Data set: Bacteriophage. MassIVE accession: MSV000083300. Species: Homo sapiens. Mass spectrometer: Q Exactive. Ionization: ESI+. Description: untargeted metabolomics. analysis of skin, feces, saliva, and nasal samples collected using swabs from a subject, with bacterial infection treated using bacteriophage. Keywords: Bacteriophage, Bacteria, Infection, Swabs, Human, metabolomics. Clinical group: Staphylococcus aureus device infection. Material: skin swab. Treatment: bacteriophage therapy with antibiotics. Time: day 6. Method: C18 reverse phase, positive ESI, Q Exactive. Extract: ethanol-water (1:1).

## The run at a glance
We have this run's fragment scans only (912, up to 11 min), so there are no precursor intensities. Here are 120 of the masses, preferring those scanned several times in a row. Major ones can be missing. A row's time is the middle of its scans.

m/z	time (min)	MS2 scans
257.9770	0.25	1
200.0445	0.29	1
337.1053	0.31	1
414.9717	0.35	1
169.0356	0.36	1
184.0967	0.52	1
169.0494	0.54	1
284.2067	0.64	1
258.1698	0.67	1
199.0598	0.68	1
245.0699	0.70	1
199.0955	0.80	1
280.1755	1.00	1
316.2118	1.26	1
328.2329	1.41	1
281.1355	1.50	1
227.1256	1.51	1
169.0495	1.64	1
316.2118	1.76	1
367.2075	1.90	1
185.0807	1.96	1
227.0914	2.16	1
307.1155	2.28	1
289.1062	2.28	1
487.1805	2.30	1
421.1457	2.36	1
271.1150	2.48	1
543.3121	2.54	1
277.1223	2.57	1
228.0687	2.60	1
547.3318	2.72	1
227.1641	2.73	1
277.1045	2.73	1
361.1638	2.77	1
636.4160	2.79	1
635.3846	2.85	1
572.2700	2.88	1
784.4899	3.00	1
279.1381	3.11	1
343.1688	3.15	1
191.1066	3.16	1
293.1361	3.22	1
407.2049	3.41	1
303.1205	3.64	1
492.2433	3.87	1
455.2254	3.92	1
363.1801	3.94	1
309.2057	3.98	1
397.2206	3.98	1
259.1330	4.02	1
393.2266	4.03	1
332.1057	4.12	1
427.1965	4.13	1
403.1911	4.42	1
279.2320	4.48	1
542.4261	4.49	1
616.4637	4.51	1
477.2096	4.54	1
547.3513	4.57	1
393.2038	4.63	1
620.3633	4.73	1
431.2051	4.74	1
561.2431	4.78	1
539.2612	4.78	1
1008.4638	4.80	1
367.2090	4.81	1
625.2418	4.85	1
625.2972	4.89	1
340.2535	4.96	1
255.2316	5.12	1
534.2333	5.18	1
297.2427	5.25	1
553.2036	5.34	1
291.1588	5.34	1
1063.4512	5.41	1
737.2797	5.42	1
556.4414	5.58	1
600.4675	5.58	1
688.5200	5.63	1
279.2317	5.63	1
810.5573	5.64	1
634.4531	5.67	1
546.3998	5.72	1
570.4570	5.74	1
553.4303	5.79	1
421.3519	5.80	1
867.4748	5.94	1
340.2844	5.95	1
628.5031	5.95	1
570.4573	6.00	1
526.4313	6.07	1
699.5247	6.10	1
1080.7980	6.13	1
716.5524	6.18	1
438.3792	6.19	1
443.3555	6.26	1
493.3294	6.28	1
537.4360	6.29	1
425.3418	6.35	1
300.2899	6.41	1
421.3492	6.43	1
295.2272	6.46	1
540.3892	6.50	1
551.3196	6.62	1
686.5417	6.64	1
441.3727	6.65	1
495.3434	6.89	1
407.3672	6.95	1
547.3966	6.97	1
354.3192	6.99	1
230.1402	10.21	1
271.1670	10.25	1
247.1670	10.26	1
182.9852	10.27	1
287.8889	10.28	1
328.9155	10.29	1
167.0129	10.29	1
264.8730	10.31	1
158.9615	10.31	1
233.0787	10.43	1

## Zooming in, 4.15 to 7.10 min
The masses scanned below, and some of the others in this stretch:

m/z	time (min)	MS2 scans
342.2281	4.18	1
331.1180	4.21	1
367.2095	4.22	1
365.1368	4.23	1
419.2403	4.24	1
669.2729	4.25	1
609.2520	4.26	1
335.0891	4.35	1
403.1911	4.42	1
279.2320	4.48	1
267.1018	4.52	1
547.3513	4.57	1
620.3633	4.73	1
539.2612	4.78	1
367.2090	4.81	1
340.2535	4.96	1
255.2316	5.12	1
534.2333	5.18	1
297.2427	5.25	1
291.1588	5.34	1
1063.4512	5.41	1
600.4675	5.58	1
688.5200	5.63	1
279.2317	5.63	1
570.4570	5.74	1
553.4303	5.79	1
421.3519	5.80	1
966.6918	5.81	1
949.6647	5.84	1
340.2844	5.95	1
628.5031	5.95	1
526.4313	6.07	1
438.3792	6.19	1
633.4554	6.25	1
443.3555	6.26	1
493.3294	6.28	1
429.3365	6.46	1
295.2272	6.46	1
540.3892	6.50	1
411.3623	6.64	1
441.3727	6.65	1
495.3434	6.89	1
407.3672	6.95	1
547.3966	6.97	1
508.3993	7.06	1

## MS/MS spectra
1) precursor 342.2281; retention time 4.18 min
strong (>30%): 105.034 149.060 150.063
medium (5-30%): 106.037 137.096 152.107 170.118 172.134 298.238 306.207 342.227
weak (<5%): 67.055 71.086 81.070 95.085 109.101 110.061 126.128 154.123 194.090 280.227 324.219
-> Ion formula C18H32NO5+; adduct and structure open. This scan alone may not settle the call.

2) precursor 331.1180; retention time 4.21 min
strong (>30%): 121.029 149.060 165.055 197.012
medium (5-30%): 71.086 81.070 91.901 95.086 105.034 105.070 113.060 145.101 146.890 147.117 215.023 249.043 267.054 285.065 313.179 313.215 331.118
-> Fragments: 165.055 C9H9O3+, 149.060 C9H9O2+, 121.029 C7H5O2+, 113.060 C6H9O2+, 105.034 C7H5O+, 71.086 C5H11+. Likely formula C18H18O6 ([M+H]+, ion C18H19O6+).
Chance of each structure for C18H18O6 [M+H]+: O=C(OCCOCCOC(=O)c1ccc(O)cc1)c1ccccc1 (in silico), p=9%; O=C(OCCOCCOC(=O)c1ccccc1O)c1ccccc1 (in silico), p=8%; none of these, p=83%

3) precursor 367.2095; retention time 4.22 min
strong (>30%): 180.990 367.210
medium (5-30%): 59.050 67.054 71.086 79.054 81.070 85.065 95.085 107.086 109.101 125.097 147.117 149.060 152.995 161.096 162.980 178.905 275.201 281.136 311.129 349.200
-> Tentative composition C18H32NaO6+.

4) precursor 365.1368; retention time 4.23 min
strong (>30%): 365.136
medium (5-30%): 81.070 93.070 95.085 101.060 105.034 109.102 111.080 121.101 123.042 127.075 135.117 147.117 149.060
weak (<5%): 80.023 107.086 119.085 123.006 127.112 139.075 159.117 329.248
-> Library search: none. Tentative formulas, best first: C20H22NaO5+, score 0.08. Low-mass fragments fit 135.117 C10H15+, 127.075 C7H11O2+, 101.060 C5H9O2+, 95.085 C7H11+, 81.070 C6H9+.

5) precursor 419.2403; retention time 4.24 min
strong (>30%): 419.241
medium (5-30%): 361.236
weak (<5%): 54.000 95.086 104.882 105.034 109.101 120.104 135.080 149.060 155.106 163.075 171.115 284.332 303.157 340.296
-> Tentative composition C22H36NaO6+.

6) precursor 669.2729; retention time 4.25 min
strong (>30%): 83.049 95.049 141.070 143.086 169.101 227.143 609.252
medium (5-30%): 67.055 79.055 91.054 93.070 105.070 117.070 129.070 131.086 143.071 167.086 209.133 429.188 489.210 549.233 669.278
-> Likely formula C30H46O15 ([M+Na]+, ion C30H46NaO15+). Another ion of the same compound would help confirm this.

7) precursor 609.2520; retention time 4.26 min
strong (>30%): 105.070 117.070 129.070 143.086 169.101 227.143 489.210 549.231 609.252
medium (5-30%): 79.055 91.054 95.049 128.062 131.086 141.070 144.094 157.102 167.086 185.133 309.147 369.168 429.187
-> Assigned ions: 227.143 C16H19O+, 169.101 C13H13+, 143.086 C11H11+. Likely formula C28H42O13 ([M+Na]+, ion C28H42NaO13+).

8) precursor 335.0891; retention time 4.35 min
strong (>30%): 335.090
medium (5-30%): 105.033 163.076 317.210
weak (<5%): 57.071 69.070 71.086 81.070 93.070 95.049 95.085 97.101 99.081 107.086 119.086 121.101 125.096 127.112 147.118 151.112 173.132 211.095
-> Ion formula C18H16NaO5+; adduct and structure open. Another ion of the same compound would help confirm this.

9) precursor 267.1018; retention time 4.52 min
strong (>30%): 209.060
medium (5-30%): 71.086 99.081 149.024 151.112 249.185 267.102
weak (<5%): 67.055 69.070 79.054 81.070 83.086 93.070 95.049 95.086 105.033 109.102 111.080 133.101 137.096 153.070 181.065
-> Ion formula C17H15O3+; adduct and structure open.

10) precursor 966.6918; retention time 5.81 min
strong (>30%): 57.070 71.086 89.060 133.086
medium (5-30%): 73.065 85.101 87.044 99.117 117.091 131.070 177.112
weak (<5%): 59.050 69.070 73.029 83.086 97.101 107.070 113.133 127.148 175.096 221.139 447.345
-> Assigned product ions: 133.086 C6H13O3+, 89.060 C4H9O2+, 71.086 C5H11+. [M+NH4]+ of C47H96O18; a weak lead is CCCCCCCCCCCCCOCCOCCOCCOCCOCCOCCOCCOCCOCCOCCOCCOCCOCCOCCOCCOCCOCCO or something close to it.
Chance of each structure for C47H96O18 [M+NH4]+: CCCCCCCCCCCCCOCCOCCOCCOCCOCCOCCOCCOCCOCCOCCOCCOCCOCCOCCOCCOCCOCCO, p=28%; CC(C)CCCCCCCCCCOCCOCCOCCOCCOCCOCCOCCOCCOCCOCCOCCOCCOCCOCCOCCOCCOCCO, p=15%; none of these, p=57%

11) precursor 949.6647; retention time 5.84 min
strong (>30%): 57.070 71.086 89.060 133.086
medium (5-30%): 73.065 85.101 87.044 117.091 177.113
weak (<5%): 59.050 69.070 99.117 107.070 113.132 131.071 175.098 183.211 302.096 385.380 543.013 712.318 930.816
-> Elutes with scan 10, and together they fit one molecule, C47H96O18, as [M+NH4]+ there and [M+H]+ here. That would make the ion C47H97O18+.

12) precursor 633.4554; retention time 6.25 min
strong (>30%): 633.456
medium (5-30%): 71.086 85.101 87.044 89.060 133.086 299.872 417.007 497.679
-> Likely formula C32H66O10 ([M+Na]+, ion C32H66NaO10+). Likely class: Organooxygen compounds. Another ion of the same compound would help confirm this.

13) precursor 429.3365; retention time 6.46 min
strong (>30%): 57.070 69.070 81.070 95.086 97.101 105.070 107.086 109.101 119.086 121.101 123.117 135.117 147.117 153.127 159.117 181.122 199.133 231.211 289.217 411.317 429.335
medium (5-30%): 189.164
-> Tentative composition C28H45O3+. Another ion of the same compound would help confirm this.

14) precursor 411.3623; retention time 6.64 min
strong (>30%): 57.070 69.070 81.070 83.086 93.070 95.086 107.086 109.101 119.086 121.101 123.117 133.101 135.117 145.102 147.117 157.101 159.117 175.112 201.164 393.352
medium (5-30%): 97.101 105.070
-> Assigned product ions: 393.352 C29H45+, 121.101 C9H13+, 95.086 C7H11+. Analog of ergocalciferol (C=C1CCC(O)CC1=CC=C1CCCC2(C)C1CCC2C(C)C=CC(C)C(C)C); mass difference +14.0157, +CH2. (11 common, 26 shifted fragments) Formula C29H46O, [M+H]+. Suggests one more CH2 (methylated form or homolog). The scaffold is a hypothesis.

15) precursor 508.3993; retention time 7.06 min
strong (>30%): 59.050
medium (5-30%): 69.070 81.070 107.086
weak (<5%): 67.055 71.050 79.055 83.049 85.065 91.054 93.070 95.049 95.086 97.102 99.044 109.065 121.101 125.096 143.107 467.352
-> Level 4: C30H54NO5+.

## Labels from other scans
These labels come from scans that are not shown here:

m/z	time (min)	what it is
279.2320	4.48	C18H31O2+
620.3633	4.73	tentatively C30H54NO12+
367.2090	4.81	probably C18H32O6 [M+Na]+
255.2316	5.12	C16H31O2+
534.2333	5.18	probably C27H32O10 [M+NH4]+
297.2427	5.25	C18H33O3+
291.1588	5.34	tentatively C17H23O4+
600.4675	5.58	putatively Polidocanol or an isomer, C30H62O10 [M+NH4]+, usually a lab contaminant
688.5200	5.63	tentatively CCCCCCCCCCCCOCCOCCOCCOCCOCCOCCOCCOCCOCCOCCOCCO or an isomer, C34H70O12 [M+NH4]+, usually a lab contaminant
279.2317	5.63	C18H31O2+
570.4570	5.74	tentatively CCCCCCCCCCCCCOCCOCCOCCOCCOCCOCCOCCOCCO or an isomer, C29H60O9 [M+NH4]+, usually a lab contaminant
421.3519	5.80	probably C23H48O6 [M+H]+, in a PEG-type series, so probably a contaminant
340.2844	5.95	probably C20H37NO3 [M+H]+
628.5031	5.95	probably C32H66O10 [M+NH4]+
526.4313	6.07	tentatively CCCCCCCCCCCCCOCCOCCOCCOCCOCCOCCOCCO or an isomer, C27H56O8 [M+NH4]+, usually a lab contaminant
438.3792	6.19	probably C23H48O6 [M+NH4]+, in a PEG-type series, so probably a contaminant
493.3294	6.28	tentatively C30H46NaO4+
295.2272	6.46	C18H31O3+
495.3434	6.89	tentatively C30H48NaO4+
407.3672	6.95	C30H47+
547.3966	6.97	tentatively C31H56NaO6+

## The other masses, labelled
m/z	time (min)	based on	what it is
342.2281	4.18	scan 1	probably C18H32NO5+
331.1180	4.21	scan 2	probably C18H18O6 [M+H]+
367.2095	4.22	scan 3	tentatively C18H32NaO6+
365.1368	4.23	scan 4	unassigned
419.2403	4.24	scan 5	tentatively C22H36NaO6+
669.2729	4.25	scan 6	probably C30H46O15 [M+Na]+
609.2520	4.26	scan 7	probably C28H42O13 [M+Na]+
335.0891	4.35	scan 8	probably C18H16NaO5+
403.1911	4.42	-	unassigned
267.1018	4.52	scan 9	C17H15O3+
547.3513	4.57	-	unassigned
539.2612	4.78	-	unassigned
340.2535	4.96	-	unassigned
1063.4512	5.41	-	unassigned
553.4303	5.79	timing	probably [M+H]+ of the molecule that gives 570.4570 (tentatively CCCCCCCCCCCCCOCCOCCOCCOCCOCCOCCOCCOCCO or an isomer), usually a lab contaminant
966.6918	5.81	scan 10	tentatively CCCCCCCCCCCCCOCCOCCOCCOCCOCCOCCOCCOCCOCCOCCOCCOCCOCCOCCOCCOCCOCCO or an isomer, C47H96O18 [M+NH4]+, usually a lab contaminant
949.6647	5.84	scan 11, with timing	probably [M+H]+ of the molecule that gives 966.6918 (C47H96O18), usually a lab contaminant
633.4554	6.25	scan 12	probably C32H66O10 [M+Na]+
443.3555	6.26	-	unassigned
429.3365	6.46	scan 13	tentatively C28H45O3+
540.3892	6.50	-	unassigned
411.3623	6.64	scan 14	probably C29H46O [M+H]+
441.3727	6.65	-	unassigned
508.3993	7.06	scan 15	C30H54NO5+

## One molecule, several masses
- At 5.74 min, 2 masses probably come from one molecule, tentatively CCCCCCCCCCCCCOCCOCCOCCOCCOCCOCCOCCOCCO or an isomer (C29H60O9), usually a lab contaminant: 570.4570 [M+NH4]+ and 553.4303 [M+H]+.
- At 5.81 min, 2 masses probably come from one molecule, tentatively CCCCCCCCCCCCCOCCOCCOCCOCCOCCOCCOCCOCCOCCOCCOCCOCCOCCOCCOCCOCCOCCO or an isomer (C47H96O18), usually a lab contaminant: 966.6918 [M+NH4]+ and 949.6647 [M+H]+.